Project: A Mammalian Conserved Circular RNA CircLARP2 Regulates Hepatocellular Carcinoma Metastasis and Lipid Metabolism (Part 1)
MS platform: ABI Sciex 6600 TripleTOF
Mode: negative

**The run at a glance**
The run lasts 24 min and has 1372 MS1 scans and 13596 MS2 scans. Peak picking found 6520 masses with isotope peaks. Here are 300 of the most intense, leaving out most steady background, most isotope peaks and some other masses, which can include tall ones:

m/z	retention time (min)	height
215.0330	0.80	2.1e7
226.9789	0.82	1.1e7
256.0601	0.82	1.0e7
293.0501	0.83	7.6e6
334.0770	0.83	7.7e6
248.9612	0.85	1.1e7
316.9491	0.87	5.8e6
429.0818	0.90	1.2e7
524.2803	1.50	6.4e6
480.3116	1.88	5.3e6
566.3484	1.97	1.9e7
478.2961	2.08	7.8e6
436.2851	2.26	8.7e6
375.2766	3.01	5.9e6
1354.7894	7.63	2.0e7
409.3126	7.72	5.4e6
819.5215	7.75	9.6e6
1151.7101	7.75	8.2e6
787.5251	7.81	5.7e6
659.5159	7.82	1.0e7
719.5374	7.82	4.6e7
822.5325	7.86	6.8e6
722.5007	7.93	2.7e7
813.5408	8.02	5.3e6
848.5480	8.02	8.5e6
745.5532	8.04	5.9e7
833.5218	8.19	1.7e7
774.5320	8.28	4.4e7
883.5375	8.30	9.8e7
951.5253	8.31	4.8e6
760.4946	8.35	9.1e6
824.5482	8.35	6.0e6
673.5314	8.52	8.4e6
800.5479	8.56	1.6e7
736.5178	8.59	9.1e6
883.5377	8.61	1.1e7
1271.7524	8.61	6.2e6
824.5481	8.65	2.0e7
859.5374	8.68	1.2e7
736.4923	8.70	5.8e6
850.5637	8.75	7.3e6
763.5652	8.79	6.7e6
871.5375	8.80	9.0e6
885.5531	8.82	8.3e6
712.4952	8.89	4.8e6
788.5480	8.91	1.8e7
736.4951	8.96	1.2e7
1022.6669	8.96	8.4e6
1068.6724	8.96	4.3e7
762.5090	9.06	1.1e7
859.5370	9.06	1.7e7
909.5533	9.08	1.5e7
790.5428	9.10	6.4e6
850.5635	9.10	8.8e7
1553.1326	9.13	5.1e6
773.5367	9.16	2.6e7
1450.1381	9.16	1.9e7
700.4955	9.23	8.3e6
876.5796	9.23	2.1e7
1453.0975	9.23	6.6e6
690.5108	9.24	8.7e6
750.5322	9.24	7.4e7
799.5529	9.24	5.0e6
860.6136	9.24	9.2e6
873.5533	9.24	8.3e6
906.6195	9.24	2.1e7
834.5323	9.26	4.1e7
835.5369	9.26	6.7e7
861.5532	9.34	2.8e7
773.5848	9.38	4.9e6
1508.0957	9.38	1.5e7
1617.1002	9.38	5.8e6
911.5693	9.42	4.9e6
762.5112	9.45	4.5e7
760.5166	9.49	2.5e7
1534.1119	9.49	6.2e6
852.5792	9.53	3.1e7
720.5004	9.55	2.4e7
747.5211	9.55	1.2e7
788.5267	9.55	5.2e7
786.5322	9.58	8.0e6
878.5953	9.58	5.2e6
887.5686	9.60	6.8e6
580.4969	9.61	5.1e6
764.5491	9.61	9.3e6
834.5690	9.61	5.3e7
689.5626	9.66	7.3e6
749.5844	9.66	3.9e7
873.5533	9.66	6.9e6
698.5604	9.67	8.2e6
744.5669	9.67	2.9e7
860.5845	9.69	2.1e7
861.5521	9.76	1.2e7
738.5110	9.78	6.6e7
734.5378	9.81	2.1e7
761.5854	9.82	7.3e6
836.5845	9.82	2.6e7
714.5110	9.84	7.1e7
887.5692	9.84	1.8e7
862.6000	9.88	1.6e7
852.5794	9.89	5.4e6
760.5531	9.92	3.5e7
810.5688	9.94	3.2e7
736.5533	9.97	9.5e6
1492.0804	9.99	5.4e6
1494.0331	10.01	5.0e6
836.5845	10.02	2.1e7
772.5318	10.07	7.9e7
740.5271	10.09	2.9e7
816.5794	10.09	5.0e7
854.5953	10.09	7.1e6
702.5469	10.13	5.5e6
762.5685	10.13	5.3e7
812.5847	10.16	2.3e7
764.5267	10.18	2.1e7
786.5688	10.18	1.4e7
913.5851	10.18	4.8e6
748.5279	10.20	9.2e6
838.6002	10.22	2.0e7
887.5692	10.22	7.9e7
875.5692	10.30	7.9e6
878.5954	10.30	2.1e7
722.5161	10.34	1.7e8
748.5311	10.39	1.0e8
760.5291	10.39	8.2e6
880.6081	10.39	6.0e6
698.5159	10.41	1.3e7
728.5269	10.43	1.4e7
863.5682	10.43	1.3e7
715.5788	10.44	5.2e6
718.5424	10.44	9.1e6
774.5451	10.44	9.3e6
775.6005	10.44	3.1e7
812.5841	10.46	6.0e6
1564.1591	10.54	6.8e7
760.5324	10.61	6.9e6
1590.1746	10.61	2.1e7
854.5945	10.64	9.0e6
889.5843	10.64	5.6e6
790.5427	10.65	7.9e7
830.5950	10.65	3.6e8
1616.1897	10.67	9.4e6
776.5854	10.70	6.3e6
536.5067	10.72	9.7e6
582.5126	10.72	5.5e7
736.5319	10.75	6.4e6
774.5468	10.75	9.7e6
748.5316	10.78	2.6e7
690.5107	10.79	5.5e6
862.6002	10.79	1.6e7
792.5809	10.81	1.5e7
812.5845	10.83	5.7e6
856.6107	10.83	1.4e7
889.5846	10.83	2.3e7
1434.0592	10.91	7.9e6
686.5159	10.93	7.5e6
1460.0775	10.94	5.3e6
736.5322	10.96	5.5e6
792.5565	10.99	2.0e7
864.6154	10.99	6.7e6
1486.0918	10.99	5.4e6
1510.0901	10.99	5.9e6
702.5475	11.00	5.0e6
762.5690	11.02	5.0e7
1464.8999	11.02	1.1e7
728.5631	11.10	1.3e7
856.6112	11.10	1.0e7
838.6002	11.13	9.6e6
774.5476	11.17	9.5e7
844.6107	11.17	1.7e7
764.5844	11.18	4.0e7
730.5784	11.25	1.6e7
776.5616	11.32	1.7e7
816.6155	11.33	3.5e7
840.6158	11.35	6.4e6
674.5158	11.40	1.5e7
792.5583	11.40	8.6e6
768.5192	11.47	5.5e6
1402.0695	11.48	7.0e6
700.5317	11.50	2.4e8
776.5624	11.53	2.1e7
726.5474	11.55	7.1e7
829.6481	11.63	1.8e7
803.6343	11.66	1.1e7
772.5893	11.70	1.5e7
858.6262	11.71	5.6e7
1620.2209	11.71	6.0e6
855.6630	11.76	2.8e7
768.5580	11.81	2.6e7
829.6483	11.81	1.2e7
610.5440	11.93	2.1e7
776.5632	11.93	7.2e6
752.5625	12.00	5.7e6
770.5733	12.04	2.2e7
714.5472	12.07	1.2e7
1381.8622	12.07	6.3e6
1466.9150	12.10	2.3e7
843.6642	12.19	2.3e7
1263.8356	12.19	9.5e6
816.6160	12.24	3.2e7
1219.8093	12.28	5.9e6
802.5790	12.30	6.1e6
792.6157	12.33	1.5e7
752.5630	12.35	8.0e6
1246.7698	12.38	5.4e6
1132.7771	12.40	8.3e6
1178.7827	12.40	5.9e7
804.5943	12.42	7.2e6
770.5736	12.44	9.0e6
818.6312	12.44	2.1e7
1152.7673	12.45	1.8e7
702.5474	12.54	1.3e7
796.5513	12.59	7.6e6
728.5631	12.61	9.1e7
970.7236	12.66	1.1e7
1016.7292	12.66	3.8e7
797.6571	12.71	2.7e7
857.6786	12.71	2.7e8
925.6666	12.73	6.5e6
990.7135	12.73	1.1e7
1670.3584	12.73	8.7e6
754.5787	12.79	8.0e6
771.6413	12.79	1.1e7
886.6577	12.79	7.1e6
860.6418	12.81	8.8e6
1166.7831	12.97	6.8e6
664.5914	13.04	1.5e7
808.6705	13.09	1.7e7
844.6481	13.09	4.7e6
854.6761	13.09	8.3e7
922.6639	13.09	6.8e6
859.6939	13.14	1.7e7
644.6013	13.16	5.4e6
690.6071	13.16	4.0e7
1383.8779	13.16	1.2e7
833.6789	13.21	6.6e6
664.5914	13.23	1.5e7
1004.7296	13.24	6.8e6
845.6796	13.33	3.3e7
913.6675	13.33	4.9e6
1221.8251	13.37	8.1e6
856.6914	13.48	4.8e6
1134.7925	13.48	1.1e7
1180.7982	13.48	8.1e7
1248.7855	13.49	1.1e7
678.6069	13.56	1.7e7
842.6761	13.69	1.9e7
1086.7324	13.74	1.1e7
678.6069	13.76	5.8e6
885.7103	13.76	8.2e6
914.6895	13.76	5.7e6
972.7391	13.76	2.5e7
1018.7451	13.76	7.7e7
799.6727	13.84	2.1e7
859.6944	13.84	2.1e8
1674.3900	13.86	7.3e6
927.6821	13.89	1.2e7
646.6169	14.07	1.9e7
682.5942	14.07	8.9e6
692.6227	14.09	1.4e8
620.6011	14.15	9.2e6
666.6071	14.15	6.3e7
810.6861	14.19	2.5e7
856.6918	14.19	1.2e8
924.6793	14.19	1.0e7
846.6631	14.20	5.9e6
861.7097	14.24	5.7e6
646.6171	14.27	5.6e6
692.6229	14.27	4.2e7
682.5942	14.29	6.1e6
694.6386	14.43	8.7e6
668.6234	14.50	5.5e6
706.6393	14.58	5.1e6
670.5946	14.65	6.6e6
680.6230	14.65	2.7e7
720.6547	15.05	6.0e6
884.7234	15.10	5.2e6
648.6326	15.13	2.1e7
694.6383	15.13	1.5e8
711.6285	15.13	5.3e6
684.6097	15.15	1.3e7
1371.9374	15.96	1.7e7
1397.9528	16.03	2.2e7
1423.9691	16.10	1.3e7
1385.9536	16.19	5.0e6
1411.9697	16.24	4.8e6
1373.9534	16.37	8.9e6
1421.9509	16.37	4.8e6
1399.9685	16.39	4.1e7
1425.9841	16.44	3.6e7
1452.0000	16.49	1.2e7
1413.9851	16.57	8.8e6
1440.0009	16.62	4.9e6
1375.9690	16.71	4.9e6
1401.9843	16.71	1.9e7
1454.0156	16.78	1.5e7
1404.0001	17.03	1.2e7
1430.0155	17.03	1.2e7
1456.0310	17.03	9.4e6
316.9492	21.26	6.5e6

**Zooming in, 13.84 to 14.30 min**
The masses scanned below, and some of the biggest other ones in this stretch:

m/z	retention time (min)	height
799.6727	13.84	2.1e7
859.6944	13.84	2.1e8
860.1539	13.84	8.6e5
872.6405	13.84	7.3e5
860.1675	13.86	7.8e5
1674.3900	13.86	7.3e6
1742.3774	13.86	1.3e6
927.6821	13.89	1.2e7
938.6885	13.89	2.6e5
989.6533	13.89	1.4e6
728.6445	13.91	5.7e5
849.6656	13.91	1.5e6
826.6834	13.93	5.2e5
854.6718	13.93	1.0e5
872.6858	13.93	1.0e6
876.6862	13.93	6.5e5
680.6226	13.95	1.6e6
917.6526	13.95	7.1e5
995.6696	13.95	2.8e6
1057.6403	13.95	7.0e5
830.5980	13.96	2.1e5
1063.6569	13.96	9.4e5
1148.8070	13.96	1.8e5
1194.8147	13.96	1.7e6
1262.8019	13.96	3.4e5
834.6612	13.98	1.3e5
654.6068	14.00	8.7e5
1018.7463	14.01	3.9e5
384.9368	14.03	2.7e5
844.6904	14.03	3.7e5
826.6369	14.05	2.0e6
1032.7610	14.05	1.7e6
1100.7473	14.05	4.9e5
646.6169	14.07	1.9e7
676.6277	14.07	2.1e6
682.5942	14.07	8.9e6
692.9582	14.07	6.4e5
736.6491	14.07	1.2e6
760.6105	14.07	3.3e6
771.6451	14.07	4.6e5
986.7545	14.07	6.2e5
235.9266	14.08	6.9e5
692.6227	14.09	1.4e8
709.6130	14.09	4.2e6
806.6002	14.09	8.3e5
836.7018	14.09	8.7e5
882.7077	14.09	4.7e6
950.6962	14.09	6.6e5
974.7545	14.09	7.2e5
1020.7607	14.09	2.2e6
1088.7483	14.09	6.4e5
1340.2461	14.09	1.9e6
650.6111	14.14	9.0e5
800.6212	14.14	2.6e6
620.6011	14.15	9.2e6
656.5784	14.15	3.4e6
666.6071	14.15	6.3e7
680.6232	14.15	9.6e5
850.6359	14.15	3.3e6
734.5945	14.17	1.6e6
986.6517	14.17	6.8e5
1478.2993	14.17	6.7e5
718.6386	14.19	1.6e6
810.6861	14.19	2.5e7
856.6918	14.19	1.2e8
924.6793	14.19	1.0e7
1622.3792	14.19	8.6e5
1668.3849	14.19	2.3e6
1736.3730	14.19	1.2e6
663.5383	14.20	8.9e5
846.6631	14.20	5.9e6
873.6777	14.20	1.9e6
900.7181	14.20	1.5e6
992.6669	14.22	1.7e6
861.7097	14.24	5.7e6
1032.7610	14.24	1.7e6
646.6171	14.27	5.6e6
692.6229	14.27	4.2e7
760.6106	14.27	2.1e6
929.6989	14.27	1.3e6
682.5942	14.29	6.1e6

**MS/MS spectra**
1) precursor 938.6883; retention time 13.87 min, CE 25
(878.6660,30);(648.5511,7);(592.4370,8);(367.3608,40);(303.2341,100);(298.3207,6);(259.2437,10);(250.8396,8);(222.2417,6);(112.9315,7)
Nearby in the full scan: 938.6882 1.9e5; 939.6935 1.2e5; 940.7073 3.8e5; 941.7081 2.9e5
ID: Fragments are those of a phosphatidylcholine. Mass fits PC 20:4_24:0, C52H96NO8P, as [M+HCOO]-.
Peak assignments: m/z 259.2437 C19H31-; m/z 303.2341 C20H31O2-; m/z 592.4370 C31H63NO7P-; m/z 648.5511 C40H75NO3P-; m/z 878.6660 C51H93NO8P- loss of C2H4O2

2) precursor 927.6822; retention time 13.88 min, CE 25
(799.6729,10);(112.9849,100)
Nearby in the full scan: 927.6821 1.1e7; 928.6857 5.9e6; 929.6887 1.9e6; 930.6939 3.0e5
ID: Composition C49H97N2NaO10P-; not identified further. This ion alone may not settle the call.

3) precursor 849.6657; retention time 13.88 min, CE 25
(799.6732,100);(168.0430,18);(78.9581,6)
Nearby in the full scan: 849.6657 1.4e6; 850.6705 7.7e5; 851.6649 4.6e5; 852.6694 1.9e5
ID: Tentative composition C47H95ClN2O6P-.

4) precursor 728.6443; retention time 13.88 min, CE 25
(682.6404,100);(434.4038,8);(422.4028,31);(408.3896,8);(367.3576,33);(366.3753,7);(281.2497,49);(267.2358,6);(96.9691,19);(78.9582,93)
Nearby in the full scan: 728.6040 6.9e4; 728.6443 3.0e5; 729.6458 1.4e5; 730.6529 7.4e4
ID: Composition C43H86NO7-; not identified further.

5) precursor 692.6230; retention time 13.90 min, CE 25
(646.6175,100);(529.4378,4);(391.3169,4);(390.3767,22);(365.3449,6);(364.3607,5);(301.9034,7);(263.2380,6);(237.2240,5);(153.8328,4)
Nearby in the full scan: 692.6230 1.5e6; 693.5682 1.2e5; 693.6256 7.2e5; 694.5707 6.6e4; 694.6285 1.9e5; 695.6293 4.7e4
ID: Composition C43H82NO5-; not identified further. Estimated probability 1.00. Class: Sphingolipids.
Peak assignments: m/z 237.2240 C16H29O-; m/z 263.2380 C18H31O-; m/z 364.3607 C24H46NO-; m/z 646.6175 C42H80NO3- loss of CH2O2

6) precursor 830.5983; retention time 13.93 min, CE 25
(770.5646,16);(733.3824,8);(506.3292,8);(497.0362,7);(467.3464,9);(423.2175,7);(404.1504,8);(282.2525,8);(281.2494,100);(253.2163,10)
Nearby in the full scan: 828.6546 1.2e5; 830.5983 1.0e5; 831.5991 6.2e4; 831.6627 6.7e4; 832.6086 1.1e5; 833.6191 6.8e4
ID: Ion C45H85NO10P-, likely [M+HCOO]- of C44H84NO8P; structure open. Estimated probability 0.93. Class: Glycerophospholipids.
Peak assignments: m/z 281.2494 C18H33O2-; m/z 404.1504 C17H27NO8P-; m/z 423.2175 C19H36O8P-

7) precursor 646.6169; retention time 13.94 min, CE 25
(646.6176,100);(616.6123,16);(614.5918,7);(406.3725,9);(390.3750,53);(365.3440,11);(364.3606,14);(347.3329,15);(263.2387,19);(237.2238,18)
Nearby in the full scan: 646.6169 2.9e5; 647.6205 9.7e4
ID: Comes out with scan 5, and together they fit one molecule, C42H81NO3, as [M+HCOO]- there and [M-H]- here. The ion is then C42H80NO3-.
Peak assignments: m/z 237.2238 C16H29O-; m/z 263.2387 C18H31O-; m/z 347.3329 C24H43O-; m/z 364.3606 C24H46NO-; m/z 365.3440 C24H45O2-; m/z 390.3750 C26H48NO-; m/z 614.5918 C41H76NO2- loss of CH4O; m/z 646.6176 C42H80NO3- precursor

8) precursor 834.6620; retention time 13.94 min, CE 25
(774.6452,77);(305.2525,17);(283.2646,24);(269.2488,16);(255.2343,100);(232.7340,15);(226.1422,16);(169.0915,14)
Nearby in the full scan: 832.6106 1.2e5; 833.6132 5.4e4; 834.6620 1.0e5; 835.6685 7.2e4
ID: Tentative composition C46H93NO9P-. Estimated probability 0.77. Class: Glycerophospholipids.
Peak assignments: m/z 255.2343 C16H31O2-; m/z 269.2488 C17H33O2-; m/z 283.2646 C18H35O2-

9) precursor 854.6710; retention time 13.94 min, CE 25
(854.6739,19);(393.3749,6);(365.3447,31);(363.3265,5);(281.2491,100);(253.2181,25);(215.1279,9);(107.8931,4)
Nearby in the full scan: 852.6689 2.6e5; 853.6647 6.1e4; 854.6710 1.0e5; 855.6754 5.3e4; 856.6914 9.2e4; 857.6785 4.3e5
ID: Composition C49H93NO8P-; not identified further. Estimated probability 0.99. Class: Glycerophospholipids.
Peak assignments: m/z 253.2181 C16H29O2-; m/z 281.2491 C18H33O2-; m/z 365.3447 C24H45O2-; m/z 393.3749 C26H49O2-; m/z 854.6739 C49H93NO8P- precursor

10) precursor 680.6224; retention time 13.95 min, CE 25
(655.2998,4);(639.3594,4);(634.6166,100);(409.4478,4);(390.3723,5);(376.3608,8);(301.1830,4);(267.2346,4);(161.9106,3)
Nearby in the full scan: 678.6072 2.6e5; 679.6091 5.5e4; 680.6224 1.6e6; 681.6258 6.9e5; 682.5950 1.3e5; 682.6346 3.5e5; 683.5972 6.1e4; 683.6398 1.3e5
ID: Composition C42H82NO5-; not identified further. Estimated probability 1.00. Class: Sphingolipids.
Peak assignments: m/z 376.3608 C25H46NO-; m/z 634.6166 C41H80NO3- loss of CH2O2

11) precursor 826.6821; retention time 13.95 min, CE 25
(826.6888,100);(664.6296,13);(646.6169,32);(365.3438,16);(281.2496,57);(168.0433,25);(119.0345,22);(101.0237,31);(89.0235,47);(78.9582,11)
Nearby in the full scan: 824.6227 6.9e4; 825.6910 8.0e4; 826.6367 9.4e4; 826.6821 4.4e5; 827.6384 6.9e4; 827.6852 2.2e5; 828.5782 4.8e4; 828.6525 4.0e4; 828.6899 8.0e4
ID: Mass differences fit C6H10O5 to 664.6296, C6H12O6 to 646.6169.

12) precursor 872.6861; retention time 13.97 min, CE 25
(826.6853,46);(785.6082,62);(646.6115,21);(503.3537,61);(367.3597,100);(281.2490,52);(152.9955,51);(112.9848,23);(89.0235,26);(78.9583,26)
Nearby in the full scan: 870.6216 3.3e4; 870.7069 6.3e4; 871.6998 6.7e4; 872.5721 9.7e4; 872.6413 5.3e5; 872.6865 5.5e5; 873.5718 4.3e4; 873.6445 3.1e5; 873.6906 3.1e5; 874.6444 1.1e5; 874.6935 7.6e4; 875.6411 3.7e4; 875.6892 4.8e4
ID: No confident match or formula. The spectrum may be mixed.

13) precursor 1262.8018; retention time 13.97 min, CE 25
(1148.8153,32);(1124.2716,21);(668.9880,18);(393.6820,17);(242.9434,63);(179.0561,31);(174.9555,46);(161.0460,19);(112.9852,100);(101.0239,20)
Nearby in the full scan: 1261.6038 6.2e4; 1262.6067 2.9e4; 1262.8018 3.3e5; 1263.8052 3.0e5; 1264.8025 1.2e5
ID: Composition C63H117NNaO22-; not identified further. This ion alone may not settle the call. Estimated probability 0.92.
Peak assignments: m/z 101.0239 C4H5O3-; m/z 112.9852 C2H2NaO4-; m/z 161.0460 C6H9O5-; m/z 179.0561 C6H11O6-

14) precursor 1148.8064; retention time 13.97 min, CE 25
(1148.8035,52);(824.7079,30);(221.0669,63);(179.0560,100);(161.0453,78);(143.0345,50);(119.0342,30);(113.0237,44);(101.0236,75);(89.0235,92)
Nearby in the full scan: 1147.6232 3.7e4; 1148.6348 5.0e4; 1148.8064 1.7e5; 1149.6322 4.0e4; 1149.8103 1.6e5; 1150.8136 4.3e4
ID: Tentative composition C61H114NO18-. This ion alone may not settle the call. Estimated probability 0.81.
Peak assignments: m/z 143.0345 C6H7O4-; m/z 161.0453 C6H9O5-; m/z 179.0560 C6H11O6-; m/z 221.0669 C8H13O7-; m/z 1148.8035 C61H114NO18- precursor

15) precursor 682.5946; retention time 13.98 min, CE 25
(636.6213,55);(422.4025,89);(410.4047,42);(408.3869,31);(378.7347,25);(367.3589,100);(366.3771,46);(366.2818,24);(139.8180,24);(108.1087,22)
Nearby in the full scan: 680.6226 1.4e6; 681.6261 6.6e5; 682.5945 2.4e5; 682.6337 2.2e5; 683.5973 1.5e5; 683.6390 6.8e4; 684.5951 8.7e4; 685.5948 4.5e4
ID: Elutes with scan 5, and together they fit one molecule, C42H81NO3, as [M+HCOO]- there and [M+Cl]- here. The ion is then C42H81ClNO3-.

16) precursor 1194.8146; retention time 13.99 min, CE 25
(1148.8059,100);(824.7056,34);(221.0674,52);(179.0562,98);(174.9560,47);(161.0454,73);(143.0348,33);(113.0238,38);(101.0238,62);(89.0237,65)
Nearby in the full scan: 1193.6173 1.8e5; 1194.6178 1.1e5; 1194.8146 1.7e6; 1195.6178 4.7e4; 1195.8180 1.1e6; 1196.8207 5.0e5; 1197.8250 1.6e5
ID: Comes out with scan 14, and together they fit one molecule, C61H115NO18, as [M-H]- there and [M+HCOO]- here. That would make the ion C62H116NO20-.
Peak assignments: m/z 101.0238 C4H5O3-; m/z 113.0238 C5H5O3-; m/z 143.0348 C6H7O4-; m/z 161.0454 C6H9O5-; m/z 179.0562 C6H11O6-; m/z 221.0674 C8H13O7-; m/z 1148.8059 C61H114NO18- loss of CH2O2

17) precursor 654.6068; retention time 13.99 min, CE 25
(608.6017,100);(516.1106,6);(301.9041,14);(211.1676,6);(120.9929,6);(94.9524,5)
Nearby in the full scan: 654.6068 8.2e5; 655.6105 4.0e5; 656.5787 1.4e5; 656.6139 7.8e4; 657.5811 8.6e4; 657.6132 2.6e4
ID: Composition C40H80NO5-; not identified further. Estimated probability 0.99. Class: Sphingolipids.
Peak assignments: m/z 608.6017 C39H78NO3- loss of CH2O2

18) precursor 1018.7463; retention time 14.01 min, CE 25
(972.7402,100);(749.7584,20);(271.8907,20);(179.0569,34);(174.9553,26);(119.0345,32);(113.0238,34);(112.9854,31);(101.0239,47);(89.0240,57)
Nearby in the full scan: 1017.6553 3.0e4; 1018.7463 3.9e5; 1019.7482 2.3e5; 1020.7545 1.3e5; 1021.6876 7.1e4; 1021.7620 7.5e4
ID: Tentative composition C55H104NO15-. Estimated probability 0.85.
Peak assignments: m/z 89.0240 C3H5O3-; m/z 101.0239 C4H5O3-; m/z 119.0345 C4H7O4-; m/z 179.0569 C6H11O6-; m/z 972.7402 C54H102NO13- loss of CH2O2

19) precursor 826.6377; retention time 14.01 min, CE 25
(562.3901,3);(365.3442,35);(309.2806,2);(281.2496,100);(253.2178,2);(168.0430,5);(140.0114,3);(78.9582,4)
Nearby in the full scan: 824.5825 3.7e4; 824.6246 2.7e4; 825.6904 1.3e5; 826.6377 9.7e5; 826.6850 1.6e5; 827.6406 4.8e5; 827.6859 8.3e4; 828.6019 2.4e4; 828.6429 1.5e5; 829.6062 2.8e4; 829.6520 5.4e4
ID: [M-H]- of PE 18:1_24:1, C47H90NO8P (rule-based lipid annotation).
Peak assignments: m/z 168.0430 C4H11NO4P-; m/z 281.2496 C18H33O2-; m/z 365.3442 C24H45O2-

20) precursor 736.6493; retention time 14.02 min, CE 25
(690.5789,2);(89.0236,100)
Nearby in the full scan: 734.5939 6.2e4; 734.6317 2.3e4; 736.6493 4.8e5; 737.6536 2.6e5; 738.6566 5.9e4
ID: Tentative composition C45H86NO6-. This ion alone may not settle the call.

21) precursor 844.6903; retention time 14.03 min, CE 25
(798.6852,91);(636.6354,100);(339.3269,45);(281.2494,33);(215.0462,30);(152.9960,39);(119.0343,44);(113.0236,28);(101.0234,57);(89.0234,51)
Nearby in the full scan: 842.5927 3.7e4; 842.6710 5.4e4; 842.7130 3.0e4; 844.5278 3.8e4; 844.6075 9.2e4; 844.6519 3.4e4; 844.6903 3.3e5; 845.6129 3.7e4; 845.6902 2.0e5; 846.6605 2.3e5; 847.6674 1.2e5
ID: Composition C48H94NO10-; not identified further.

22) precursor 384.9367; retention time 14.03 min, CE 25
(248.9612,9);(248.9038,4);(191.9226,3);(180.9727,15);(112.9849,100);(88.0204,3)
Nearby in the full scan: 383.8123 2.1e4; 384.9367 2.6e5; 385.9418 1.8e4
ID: Probably not a sample metabolite as such: salt cluster ion, C6O6F9Na2-. Estimated probability 0.96.

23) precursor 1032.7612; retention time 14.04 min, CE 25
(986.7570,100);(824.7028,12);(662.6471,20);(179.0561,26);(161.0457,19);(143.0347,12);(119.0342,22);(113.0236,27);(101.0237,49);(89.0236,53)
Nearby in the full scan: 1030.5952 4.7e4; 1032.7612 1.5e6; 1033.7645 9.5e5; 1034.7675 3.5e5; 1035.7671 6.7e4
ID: Composition C56H106NO15-; not identified further. Estimated probability 0.98. Class: Sphingolipids.
Peak assignments: m/z 143.0347 C6H7O4-; m/z 161.0457 C6H9O5-; m/z 179.0561 C6H11O6-; m/z 662.6471 C43H84NO3-; m/z 824.7028 C49H94NO8-; m/z 986.7570 C55H104NO13- loss of CH2O2

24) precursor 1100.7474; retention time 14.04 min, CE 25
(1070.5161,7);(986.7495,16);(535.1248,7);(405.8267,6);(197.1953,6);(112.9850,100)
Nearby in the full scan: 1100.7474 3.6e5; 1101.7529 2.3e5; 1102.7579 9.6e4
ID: Elutes with scan 23, and together they fit one molecule, C55H105NO13, as [M+HCOO]- there and [M+HCOO+HCOONa]- here. So this ion is probably C57H107NNaO17-.
Peak assignments: m/z 112.9850 C2H2NaO4-; m/z 986.7495 C53H105NNaO13-

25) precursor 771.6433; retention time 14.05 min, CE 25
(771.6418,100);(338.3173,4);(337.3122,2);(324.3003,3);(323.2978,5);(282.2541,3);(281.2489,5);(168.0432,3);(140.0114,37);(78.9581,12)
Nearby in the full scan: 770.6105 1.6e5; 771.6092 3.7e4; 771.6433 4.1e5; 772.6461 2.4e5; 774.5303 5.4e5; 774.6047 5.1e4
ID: Tentative composition C44H88N2O6P-. Estimated probability 0.50.
Peak assignments: m/z 140.0114 C2H7NO4P-; m/z 168.0432 C4H11NO4P-; m/z 281.2489 C18H33O2-; m/z 337.3122 C22H41O2-; m/z 771.6418 C44H88N2O6P- precursor

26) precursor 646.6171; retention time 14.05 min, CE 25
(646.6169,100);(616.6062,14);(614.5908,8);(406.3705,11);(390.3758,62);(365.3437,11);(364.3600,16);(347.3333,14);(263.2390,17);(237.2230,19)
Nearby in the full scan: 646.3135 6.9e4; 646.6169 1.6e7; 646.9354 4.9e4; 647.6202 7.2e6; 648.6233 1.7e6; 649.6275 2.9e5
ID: Appears at about the same time as scan 5, and together they fit one molecule, C42H81NO3, as [M+HCOO]- there and [M-H]- here. The ion is then C42H80NO3-.
Peak assignments: m/z 237.2230 C16H29O-; m/z 263.2390 C18H31O-; m/z 347.3333 C24H43O-; m/z 364.3600 C24H46NO-; m/z 365.3437 C24H45O2-; m/z 390.3758 C26H48NO-; m/z 406.3705 C26H48NO2-; m/z 614.5908 C41H76NO2- loss of CH4O; m/z 616.6062 C41H78NO2- loss of CH2O; m/z 646.6169 C42H80NO3- precursor

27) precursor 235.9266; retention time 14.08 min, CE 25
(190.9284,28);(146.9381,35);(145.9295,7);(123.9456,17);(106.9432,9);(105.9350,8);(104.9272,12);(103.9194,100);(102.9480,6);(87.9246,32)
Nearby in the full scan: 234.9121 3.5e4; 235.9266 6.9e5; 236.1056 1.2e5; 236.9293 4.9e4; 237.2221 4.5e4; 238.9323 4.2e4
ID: Likely inorganic or metal-containing ion. Estimated probability 0.80.

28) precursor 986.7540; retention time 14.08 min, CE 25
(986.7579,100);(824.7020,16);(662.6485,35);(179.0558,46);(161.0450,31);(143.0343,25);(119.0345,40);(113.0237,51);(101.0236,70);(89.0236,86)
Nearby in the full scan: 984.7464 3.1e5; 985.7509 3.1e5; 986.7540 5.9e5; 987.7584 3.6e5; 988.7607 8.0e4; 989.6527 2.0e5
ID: Comes out with scan 23, and the two masses fit one molecule, C55H105NO13, as [M+HCOO]- there and [M-H]- here. Going by this scan only: Tentative composition C59H103NO8P-. What was isolated is the M+2 isotope of that ion.

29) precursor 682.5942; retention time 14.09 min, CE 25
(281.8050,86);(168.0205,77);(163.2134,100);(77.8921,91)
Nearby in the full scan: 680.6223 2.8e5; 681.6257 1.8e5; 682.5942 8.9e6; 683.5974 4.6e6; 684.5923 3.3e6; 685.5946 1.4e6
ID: Appears at about the same time as scan 5, and the two masses fit one molecule, C42H81NO3, as [M+HCOO]- there and [M+Cl]- here. That would make the ion C42H81ClNO3-.

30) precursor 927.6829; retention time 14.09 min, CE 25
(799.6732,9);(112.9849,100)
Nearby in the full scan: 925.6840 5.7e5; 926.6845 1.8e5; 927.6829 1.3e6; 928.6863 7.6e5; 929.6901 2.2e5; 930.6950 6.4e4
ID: This mass peaks at the same time as that of scan 3, and together they fit one molecule, C47H95N2O6P, as [M+Cl]- there and [M+CF3COO]- here. From this scan alone: Tentative composition C49H97N2NaO10P-. This ion alone may not settle the call.

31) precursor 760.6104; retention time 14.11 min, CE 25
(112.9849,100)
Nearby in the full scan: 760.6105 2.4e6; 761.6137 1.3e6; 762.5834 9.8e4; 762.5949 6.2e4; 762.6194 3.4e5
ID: This mass peaks at the same time as that of scan 5, and together they fit one molecule, C42H81NO3, as [M+HCOO]- there and [M+HCOO+HCOONa]- here. The ion is then C44H83NNaO7-.

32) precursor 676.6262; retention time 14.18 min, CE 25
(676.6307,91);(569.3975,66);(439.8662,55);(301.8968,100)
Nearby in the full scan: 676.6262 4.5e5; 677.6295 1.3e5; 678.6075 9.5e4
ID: Tentative composition C43H82NO4-. This scan alone may not settle the call. Much of the strong signal is not assigned to this ion.

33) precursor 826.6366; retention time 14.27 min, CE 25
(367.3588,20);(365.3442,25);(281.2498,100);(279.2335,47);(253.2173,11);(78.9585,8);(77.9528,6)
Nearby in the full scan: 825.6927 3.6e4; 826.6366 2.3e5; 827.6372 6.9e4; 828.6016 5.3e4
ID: Composition C47H89NO8P-; not identified further. Estimated probability 1.00. Class: Glycerophospholipids.
Peak assignments: m/z 78.9585 O3P-; m/z 253.2173 C16H29O2-; m/z 279.2335 C18H31O2-; m/z 281.2498 C18H33O2-; m/z 365.3442 C24H45O2-; m/z 367.3588 C24H47O2-

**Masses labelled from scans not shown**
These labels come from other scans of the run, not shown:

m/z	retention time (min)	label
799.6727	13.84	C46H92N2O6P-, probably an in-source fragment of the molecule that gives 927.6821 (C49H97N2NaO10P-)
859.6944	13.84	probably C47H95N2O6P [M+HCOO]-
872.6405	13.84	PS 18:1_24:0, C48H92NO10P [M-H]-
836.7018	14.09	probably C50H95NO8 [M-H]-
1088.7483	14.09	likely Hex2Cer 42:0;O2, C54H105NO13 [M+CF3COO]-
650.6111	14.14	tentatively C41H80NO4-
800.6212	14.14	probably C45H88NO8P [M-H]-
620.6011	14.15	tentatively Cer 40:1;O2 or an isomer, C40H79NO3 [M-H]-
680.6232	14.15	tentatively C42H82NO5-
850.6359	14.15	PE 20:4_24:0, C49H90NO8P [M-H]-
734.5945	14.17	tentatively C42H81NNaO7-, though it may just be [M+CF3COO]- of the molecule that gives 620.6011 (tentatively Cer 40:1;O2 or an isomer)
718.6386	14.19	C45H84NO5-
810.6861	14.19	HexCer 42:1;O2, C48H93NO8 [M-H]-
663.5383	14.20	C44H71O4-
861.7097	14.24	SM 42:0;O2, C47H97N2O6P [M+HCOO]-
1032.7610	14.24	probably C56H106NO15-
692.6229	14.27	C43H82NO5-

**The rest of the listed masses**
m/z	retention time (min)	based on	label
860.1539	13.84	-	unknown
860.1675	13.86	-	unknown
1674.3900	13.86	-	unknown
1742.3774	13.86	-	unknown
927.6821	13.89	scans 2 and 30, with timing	probably C49H97N2NaO10P-, though it may just be [M+CF3COO]- of the molecule that gives 849.6656 (tentatively C47H95N2O6P)
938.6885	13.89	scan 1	PC 20:4_24:0, C52H96NO8P [M+HCOO]-
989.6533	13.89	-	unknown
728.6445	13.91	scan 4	probably C43H86NO7-
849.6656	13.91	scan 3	tentatively C47H95ClN2O6P-, which with 876.6862 fits [M+Cl]- of C47H95N2O6P
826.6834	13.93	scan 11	unknown
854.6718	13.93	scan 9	C49H93NO8P-
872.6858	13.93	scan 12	unknown
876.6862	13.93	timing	probably [M+NO3]- of the molecule that gives 849.6656 (tentatively C47H95N2O6P)
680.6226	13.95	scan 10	C42H82NO5-
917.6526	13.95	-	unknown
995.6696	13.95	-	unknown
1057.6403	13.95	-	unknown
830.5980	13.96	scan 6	probably C44H84NO8P [M+HCOO]-
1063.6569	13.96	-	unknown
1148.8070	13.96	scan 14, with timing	probably [M-H]- of the molecule that gives 1194.8147 (tentatively C61H115NO18)
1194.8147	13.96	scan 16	tentatively C62H116NO20-, which with 1148.8070 and 1262.8019 fits [M+HCOO]- of C61H115NO18
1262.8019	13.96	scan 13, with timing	probably [M+HCOO+HCOONa]- of the molecule that gives 1194.8147 (tentatively C61H115NO18)
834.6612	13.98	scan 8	tentatively C46H93NO9P-
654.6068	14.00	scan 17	C40H80NO5-
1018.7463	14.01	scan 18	tentatively C55H104NO15-
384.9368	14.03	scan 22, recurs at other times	probably a salt cluster ion (perhaps background, or a peak's tail)
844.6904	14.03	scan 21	probably C48H94NO10-
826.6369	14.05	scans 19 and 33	PE 18:1_24:1, C47H90NO8P [M-H]-
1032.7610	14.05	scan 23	C56H106NO15-, which with 986.7545 and 1100.7473 fits [M+HCOO]- of C55H105NO13
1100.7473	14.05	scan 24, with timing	probably [M+HCOO+HCOONa]- of the molecule that gives 1032.7610 (C55H105NO13)
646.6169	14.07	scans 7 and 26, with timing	probably [M-H]- of the molecule that gives 692.6227 (C42H81NO3)
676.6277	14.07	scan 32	tentatively C43H82NO4- (the spectrum may be mixed)
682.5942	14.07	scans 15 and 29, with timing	probably [M+Cl]- of the molecule that gives 692.6227 (C42H81NO3)
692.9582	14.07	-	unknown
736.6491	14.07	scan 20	tentatively C45H86NO6-
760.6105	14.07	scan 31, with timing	probably [M+HCOO+HCOONa]- of the molecule that gives 692.6227 (C42H81NO3)
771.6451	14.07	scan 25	tentatively C44H88N2O6P-
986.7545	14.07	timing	probably [M-H]- of the molecule that gives 1032.7610 (C55H105NO13)
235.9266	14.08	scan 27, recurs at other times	probably an inorganic or metal-containing ion (perhaps background, or a peak's tail)
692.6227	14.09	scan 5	C43H82NO5-, which with 646.6169, 682.5942, 709.6130 and 760.6105 fits [M+HCOO]- of C42H81NO3
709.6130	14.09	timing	probably [M+NO3]- of the molecule that gives 692.6227 (C42H81NO3)
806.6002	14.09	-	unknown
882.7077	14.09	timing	probably [M+HCOO]- of the molecule that gives 836.7018 (C50H95NO8)
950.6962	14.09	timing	probably [M+CF3COO]- of the molecule that gives 836.7018 (C50H95NO8)
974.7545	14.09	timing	probably [M-H]- of the molecule that gives 1088.7483 (likely Hex2Cer 42:0;O2)
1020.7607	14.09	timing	probably [M+HCOO]- of the molecule that gives 1088.7483 (likely Hex2Cer 42:0;O2)
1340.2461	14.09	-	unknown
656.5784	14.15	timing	probably [M+Cl]- of the molecule that gives 620.6011 (tentatively Cer 40:1;O2 or an isomer)
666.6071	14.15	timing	probably [M+HCOO]- of the molecule that gives 620.6011 (tentatively Cer 40:1;O2 or an isomer)
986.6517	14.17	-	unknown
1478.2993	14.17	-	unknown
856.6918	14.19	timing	probably [M+HCOO]- of the molecule that gives 810.6861 (HexCer 42:1;O2)
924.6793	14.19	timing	probably [M+CF3COO]- of the molecule that gives 810.6861 (HexCer 42:1;O2)
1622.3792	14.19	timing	probably [2M-H]- of the molecule that gives 810.6861 (HexCer 42:1;O2)
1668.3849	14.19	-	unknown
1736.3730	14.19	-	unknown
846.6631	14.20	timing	probably [M+Cl]- of the molecule that gives 810.6861 (HexCer 42:1;O2)
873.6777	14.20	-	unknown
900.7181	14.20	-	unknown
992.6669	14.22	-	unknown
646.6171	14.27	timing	probably [M-H]- of the molecule that gives 692.6229 (C42H81NO3)
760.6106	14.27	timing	probably [M+HCOO+HCOONa]- of the molecule that gives 692.6229 (C42H81NO3)
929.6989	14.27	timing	probably [M+HCOO+HCOONa]- of the molecule that gives 861.7097 (SM 42:0;O2)
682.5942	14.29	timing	probably [M+Cl]- of the molecule that gives 692.6229 (C42H81NO3)

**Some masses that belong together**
- At 13.91 min, 2 masses probably come from one molecule, C47H95N2O6P: 849.6656 [M+Cl]- and 876.6862 [M+NO3]-.
- At 13.96 min, 3 masses probably come from one molecule, C61H115NO18: 1194.8147 [M+HCOO]-, 1148.8070 [M-H]- and 1262.8019 [M+HCOO+HCOONa]-.
- At 14.05 min, 3 masses probably come from one molecule, C55H105NO13: 1032.7610 [M+HCOO]-, 986.7545 [M-H]- and 1100.7473 [M+HCOO+HCOONa]-.
- At 14.09 min, 3 masses probably come from one molecule, likely Hex2Cer 42:0;O2 (C54H105NO13): 1088.7483 [M+CF3COO]-, 974.7545 [M-H]- and 1020.7607 [M+HCOO]-.
- At 14.09 min, 3 masses probably come from one molecule, C50H95NO8: 836.7018 [M-H]-, 882.7077 [M+HCOO]- and 950.6962 [M+CF3COO]-.
- At 14.09 min, 5 masses probably come from one molecule, C42H81NO3: 692.6227 [M+HCOO]-, 646.6169 [M-H]-, 682.5942 [M+Cl]-, 709.6130 [M+NO3]- and 760.6105 [M+HCOO+HCOONa]-.
- At 14.15 min, 3 masses probably come from one molecule, tentatively Cer 40:1;O2 or an isomer (C40H79NO3): 620.6011 [M-H]-, 666.6071 [M+HCOO]- and 656.5784 [M+Cl]-.
- At 14.19 min, 5 masses probably come from one molecule, HexCer 42:1;O2 (C48H93NO8): 810.6861 [M-H]-, 856.6918 [M+HCOO]-, 846.6631 [M+Cl]-, 924.6793 [M+CF3COO]- and 1622.3792 [2M-H]-.
- At 14.24 min, 2 masses probably come from one molecule, SM 42:0;O2 (C47H97N2O6P): 861.7097 [M+HCOO]- and 929.6989 [M+HCOO+HCOONa]-.
- At 14.27 min, 4 masses probably come from one molecule, C42H81NO3: 692.6229 [M+HCOO]-, 646.6171 [M-H]-, 682.5942 [M+Cl]- and 760.6106 [M+HCOO+HCOONa]-.